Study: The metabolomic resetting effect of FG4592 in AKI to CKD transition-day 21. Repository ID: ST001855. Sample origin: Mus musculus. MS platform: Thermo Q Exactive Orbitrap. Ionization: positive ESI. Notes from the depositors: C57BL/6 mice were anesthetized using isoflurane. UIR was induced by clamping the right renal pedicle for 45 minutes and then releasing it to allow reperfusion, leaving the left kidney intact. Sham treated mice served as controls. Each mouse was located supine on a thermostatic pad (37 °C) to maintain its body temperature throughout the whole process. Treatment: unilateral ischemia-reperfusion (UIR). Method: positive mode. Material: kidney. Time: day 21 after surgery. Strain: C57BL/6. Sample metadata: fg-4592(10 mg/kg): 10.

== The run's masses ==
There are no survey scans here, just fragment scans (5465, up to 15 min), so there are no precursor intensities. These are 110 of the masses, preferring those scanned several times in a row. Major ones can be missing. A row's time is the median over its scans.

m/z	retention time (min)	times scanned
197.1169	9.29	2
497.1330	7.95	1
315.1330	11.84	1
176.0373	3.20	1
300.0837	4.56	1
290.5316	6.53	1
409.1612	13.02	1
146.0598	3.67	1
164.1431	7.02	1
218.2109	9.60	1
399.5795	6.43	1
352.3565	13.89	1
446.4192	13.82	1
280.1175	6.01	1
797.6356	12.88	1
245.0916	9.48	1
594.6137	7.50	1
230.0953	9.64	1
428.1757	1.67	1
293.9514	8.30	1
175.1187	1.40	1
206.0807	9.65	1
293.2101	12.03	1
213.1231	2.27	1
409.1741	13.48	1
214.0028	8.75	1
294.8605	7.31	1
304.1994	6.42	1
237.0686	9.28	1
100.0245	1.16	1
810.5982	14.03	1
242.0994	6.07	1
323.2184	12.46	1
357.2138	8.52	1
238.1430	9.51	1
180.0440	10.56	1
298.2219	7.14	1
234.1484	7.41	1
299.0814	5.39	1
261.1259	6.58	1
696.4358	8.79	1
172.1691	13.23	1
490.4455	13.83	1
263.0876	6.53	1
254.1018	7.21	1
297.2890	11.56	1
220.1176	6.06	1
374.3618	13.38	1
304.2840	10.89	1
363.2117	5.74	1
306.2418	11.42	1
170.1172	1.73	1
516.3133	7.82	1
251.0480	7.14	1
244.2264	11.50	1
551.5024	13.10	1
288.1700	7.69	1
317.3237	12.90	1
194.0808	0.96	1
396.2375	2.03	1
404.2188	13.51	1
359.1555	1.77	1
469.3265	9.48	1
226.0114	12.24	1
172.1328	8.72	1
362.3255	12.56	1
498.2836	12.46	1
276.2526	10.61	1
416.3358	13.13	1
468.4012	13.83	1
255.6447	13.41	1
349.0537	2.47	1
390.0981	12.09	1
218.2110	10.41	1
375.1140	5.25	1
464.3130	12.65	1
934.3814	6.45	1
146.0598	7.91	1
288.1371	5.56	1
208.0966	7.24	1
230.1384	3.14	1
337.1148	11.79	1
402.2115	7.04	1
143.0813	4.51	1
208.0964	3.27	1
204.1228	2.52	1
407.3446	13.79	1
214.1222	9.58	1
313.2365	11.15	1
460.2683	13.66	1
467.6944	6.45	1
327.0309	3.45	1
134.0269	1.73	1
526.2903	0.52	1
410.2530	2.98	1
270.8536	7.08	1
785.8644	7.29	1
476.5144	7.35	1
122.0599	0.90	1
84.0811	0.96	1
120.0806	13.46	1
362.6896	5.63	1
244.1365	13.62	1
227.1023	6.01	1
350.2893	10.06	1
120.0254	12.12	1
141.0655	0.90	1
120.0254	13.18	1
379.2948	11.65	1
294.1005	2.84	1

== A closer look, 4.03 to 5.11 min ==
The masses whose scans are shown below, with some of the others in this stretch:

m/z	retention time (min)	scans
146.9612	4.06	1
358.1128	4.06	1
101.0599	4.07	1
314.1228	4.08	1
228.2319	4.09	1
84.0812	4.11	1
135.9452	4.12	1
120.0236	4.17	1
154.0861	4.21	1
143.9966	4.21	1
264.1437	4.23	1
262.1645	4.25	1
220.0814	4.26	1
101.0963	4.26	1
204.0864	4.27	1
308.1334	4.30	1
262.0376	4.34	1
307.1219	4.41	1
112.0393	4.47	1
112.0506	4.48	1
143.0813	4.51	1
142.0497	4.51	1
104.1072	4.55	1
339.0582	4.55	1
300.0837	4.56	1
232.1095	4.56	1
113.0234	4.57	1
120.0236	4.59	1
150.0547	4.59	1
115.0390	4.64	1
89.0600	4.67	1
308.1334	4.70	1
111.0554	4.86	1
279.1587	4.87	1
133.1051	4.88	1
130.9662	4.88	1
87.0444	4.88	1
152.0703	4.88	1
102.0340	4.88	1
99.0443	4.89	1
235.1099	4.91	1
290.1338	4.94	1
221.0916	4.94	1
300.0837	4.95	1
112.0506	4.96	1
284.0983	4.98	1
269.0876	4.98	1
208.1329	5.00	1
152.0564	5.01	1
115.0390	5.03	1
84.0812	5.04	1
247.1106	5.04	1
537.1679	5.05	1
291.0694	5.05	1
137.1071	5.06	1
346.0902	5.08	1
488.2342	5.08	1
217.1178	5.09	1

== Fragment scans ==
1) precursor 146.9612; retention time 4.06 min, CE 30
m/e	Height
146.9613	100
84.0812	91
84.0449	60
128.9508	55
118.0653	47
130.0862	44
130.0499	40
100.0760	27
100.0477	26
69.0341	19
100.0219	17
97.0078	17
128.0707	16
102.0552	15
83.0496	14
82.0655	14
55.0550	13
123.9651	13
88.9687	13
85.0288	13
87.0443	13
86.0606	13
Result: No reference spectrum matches. Formula: undetermined. Losses from the precursor: H2O to 128.9508. The spectrum may be mixed.

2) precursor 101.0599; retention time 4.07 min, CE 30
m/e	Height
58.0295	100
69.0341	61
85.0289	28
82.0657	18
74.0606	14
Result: Fragment formulas: 85.0289 C4H5O2+, 69.0341 C4H5O+. C5H9O2+; most likely C5H8O2 as [M+H]+. No structure assigned. The spectrum may be mixed.

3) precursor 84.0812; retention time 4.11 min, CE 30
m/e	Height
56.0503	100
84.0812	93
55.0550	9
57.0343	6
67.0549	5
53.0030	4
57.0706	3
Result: Fragment formulas: 56.0503 C3H6N+, 55.0550 C4H7+. C5H10N+; most likely C5H9N as [M+H]+. No structure assigned. The spectrum may be mixed.
Candidates for C5H9N [M+H]+, with the chance of each:
Pentanenitrile, CCCCC#N, p=0.19
2-methyl-3-methylideneazetidine, C=C1CNC1C, p=0.04
other, p=0.77

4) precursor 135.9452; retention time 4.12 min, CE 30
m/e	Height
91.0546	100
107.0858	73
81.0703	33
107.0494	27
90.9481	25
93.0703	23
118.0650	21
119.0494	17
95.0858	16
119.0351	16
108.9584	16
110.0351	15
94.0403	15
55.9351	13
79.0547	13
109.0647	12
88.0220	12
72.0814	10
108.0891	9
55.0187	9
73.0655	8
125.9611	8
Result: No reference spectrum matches. Formula: undetermined. The spectrum may be mixed.

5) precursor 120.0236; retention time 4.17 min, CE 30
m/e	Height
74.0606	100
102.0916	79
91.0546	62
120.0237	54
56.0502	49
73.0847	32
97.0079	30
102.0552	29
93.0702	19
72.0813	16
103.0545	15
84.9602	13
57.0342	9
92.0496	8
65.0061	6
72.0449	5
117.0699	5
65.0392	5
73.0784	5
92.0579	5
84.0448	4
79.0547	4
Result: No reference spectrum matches. Formula: undetermined. Low-mass fragments fit 72.0449 C3H6NO+. The spectrum may be mixed.

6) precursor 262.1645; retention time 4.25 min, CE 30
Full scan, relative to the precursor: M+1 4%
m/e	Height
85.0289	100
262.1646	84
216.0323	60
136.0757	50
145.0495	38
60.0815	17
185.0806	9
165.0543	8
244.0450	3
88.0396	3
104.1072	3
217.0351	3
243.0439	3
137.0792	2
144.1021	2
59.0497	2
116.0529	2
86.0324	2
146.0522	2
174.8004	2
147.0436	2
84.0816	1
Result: Peaks explained: 136.0757 C8H10NO+, 85.0289 C4H5O2+. Tentatively the lipid CAR 5:0;O (C12H23NO5, [M+H]+).

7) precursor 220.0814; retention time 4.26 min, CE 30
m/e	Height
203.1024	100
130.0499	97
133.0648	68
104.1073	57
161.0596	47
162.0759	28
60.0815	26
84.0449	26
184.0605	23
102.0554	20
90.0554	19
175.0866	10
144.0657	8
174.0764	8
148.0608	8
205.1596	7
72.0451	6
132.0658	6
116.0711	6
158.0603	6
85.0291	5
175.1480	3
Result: C8H14NO6+; most likely C8H13NO6 as [M+H]+. No structure assigned. The spectrum may be mixed.
Candidates for C8H13NO6 [M+H]+, with the chance of each:
N-lactoylglutamic acid, CC(O)C(=O)NC(CCC(=O)O)C(=O)O, p=0.10
other, p=0.90

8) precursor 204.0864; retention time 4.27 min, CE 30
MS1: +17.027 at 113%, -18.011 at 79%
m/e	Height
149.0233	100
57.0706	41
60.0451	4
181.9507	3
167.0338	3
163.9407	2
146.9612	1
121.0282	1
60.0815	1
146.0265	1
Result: Best ion formula, uncertain: C8H14NO5+. This ion alone may not settle the call. Much of the strong signal is not assigned to this ion.

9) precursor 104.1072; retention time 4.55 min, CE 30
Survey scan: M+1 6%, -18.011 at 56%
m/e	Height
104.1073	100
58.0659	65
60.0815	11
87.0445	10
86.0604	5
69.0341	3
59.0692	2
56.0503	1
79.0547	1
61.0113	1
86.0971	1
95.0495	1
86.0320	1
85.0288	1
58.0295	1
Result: Best ion formula, uncertain: C5H14NO+. This ion alone may not settle the call.

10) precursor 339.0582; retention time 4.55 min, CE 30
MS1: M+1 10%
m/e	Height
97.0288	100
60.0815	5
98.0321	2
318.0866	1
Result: Assigned product ions: 97.0288 C5H5O2+, 60.0815 C3H10N+. Best ion formula, uncertain: C10H16N2O9P+.
Candidates for C10H15N2O9P [M+H]+, with the chance of each:
Cc1cn(C2OC(COP(=O)(O)O)C(O)C2O)c(=O)nc1O, p=0.43
Cc1cc(=O)[nH]c(=O)n1C1OC(COP(=O)(O)O)C(O)C1O, p=0.16
other, p=0.41

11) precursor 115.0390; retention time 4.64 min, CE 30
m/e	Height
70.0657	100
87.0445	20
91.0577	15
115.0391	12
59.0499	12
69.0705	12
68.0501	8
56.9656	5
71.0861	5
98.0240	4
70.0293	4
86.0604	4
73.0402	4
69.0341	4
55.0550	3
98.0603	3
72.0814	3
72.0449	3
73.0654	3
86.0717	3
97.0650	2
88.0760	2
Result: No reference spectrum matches. Formula: undetermined. Low-mass fragments fit 87.0445 C4H7O2+. The spectrum may be mixed.

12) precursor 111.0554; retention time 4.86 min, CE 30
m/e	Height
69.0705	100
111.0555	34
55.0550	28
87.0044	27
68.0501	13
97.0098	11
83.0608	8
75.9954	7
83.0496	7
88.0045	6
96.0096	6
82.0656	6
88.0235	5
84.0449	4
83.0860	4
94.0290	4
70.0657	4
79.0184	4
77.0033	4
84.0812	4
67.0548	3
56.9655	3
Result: Best ion formula, uncertain: C5H7N2O+. This spectrum alone may not be enough to confirm it. Much of the strong signal is not assigned to this ion. The spectrum may be mixed.

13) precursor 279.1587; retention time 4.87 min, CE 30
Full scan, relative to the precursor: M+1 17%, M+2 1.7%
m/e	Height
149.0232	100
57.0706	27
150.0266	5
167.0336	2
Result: Tentatively Dibutyl phthalate, CCCCOC(=O)c1ccccc1C(=O)OCCCC or a related isomer (C16H22O4, [M+H]+). Class: Benzene and substituted derivatives.

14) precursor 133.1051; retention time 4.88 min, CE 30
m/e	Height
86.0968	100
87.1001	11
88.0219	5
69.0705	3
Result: Tentatively Isoleucine, CCC(C)C(N)C(=O)O or a related isomer (C6H13NO2, [M+H]+). The selected precursor is its M+1 isotope peak. The spectrum may be mixed.

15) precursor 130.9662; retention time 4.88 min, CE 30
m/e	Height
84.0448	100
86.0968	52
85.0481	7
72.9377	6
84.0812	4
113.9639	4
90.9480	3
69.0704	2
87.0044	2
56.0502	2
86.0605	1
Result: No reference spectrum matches. Formula: undetermined. The spectrum may be mixed.

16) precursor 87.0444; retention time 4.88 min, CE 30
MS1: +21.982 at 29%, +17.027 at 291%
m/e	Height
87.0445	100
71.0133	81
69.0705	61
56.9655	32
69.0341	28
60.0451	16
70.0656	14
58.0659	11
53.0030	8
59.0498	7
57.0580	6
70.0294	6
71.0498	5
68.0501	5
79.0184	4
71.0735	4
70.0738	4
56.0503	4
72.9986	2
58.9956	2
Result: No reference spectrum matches. Formula: undetermined. Losses from the precursor: H2O to 69.0341. Low-mass fragments fit 71.0498 C4H7O+, 71.0133 C3H3O2+, 69.0341 C4H5O+.

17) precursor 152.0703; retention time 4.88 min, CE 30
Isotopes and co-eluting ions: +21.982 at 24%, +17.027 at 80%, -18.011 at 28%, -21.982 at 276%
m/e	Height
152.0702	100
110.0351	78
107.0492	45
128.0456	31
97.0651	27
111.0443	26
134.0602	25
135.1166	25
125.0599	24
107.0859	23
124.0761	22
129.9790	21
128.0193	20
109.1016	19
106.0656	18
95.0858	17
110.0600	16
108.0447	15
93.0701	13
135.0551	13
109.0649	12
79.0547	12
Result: Composition C8H10NO2+; not identified further.

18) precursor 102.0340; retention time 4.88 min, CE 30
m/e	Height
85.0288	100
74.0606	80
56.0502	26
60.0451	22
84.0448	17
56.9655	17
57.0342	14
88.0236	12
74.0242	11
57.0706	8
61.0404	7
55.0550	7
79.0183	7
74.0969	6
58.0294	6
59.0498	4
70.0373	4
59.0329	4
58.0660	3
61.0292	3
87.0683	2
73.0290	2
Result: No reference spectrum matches. Formula: undetermined. The spectrum may be mixed.

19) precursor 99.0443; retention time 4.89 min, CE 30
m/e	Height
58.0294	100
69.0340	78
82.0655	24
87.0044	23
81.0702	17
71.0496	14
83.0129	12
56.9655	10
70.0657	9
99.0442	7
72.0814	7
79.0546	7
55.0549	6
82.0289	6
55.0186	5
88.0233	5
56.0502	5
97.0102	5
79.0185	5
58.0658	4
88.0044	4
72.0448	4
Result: Composition C5H7O2+; not identified further. Possibly formed in the source. The spectrum may be mixed.

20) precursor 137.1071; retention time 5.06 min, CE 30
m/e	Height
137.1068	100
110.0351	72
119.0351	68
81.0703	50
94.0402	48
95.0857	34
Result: Assigned product ions: 95.0857 C7H11+, 81.0703 C6H9+. Best ion formula, uncertain: C8H13N2+. The spectrum may be mixed.

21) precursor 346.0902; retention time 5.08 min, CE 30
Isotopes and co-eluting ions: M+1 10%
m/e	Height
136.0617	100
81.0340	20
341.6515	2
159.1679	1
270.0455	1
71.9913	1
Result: Peaks explained: 136.0617 C5H6N5+, 81.0340 C5H5O+. Tentatively COP(=O)(O)OC1CC(n2cnc3c(N)ncnc32)OC1CO or a related isomer (C11H16N5O6P, [M+H]+).
Candidates for C11H16N5O6P [M+H]+, with the chance of each:
COP(=O)(O)OC1CC(n2cnc3c(N)ncnc32)OC1CO, p=0.41
COP(=O)(O)OCC1OC(n2cnc3c(N)ncnc32)CC1O, p=0.06
other, p=0.53

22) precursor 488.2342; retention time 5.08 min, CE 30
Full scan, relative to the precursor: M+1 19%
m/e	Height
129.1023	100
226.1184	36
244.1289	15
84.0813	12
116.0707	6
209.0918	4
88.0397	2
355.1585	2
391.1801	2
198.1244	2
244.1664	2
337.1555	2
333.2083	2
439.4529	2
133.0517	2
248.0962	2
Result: Likely Ac-SDKP, CC(=O)NC(CO)C(=O)NC(CC(=O)O)C(=O)NC(CCCCN)C(=O)N1CCCC1C(=O)O or a close isomer (C20H33N5O9, [M+H]+).

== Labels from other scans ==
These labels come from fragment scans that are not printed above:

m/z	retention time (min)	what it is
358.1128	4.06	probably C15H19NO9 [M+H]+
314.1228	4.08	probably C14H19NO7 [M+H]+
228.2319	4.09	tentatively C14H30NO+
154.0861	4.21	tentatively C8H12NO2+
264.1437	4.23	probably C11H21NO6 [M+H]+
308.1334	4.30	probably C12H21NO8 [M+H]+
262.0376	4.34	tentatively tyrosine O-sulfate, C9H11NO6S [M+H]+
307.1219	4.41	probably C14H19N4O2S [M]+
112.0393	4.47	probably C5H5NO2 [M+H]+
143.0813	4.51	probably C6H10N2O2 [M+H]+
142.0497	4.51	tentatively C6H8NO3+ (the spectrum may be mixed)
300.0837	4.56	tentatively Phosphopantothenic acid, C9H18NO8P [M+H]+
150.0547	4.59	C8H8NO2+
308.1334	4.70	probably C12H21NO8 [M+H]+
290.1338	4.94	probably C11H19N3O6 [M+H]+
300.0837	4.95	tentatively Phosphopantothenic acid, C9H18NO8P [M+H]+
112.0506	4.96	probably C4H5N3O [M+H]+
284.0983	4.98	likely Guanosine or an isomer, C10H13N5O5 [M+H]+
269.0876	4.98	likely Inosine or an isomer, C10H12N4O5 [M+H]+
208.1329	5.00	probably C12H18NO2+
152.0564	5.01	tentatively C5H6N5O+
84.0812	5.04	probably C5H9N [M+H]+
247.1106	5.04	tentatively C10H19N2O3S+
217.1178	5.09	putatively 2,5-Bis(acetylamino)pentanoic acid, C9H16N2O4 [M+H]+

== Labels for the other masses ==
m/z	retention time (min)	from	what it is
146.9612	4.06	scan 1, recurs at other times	not assigned (perhaps background, or a peak's tail)
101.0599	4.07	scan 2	probably C5H8O2 [M+H]+ (the spectrum may be mixed)
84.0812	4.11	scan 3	probably C5H9N [M+H]+ (the spectrum may be mixed)
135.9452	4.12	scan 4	not assigned
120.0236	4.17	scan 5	not assigned
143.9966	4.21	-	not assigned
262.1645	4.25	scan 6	tentatively CAR 5:0;O, C12H23NO5 [M+H]+
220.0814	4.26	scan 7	probably C8H13NO6 [M+H]+ (the spectrum may be mixed)
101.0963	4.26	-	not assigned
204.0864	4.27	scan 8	tentatively C8H14NO5+ (the spectrum may be mixed)
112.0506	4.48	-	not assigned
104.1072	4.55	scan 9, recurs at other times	tentatively C5H14NO+ (perhaps background, or a peak's tail)
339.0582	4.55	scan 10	tentatively C10H16N2O9P+
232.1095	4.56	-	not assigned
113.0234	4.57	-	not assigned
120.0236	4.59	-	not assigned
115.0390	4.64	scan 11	not assigned
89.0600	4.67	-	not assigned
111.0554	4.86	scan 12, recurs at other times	tentatively C5H7N2O+ (the spectrum may be mixed) (perhaps background, or a peak's tail)
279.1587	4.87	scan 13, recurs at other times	tentatively Dibutyl phthalate or an isomer, C16H22O4 [M+H]+, usually a lab contaminant (perhaps background, or a peak's tail)
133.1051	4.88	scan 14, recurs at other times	perhaps an isotope peak of C6H14NO2+ (perhaps background, or a peak's tail)
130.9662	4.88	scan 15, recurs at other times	not assigned (perhaps background, or a peak's tail)
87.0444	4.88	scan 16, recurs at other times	not assigned (perhaps background, or a peak's tail)
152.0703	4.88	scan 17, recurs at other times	C8H10NO2+ (perhaps background, or a peak's tail)
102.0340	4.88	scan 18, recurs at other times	not assigned (perhaps background, or a peak's tail)
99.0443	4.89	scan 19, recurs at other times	probably C5H7O2+ (the spectrum may be mixed) (perhaps background, or a peak's tail)
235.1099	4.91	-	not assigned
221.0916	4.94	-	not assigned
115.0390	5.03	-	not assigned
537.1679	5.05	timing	probably [2M+H]+ of the molecule that gives 269.0876 (likely Inosine or an isomer)
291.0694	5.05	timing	probably [M+Na]+ of the molecule that gives 269.0876 (likely Inosine or an isomer)
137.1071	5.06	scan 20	tentatively C8H13N2+ (the spectrum may be mixed)
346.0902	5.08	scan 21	tentatively COP(=O)(O)OC1CC(n2cnc3c(N)ncnc32)OC1CO or an isomer, C11H16N5O6P [M+H]+
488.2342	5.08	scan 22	likely Ac-SDKP or an isomer, C20H33N5O9 [M+H]+

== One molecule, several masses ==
- At 4.98 min, 3 masses probably come from one molecule, likely Inosine or an isomer (C10H12N4O5): 269.0876 [M+H]+, 291.0694 [M+Na]+ and 537.1679 [2M+H]+.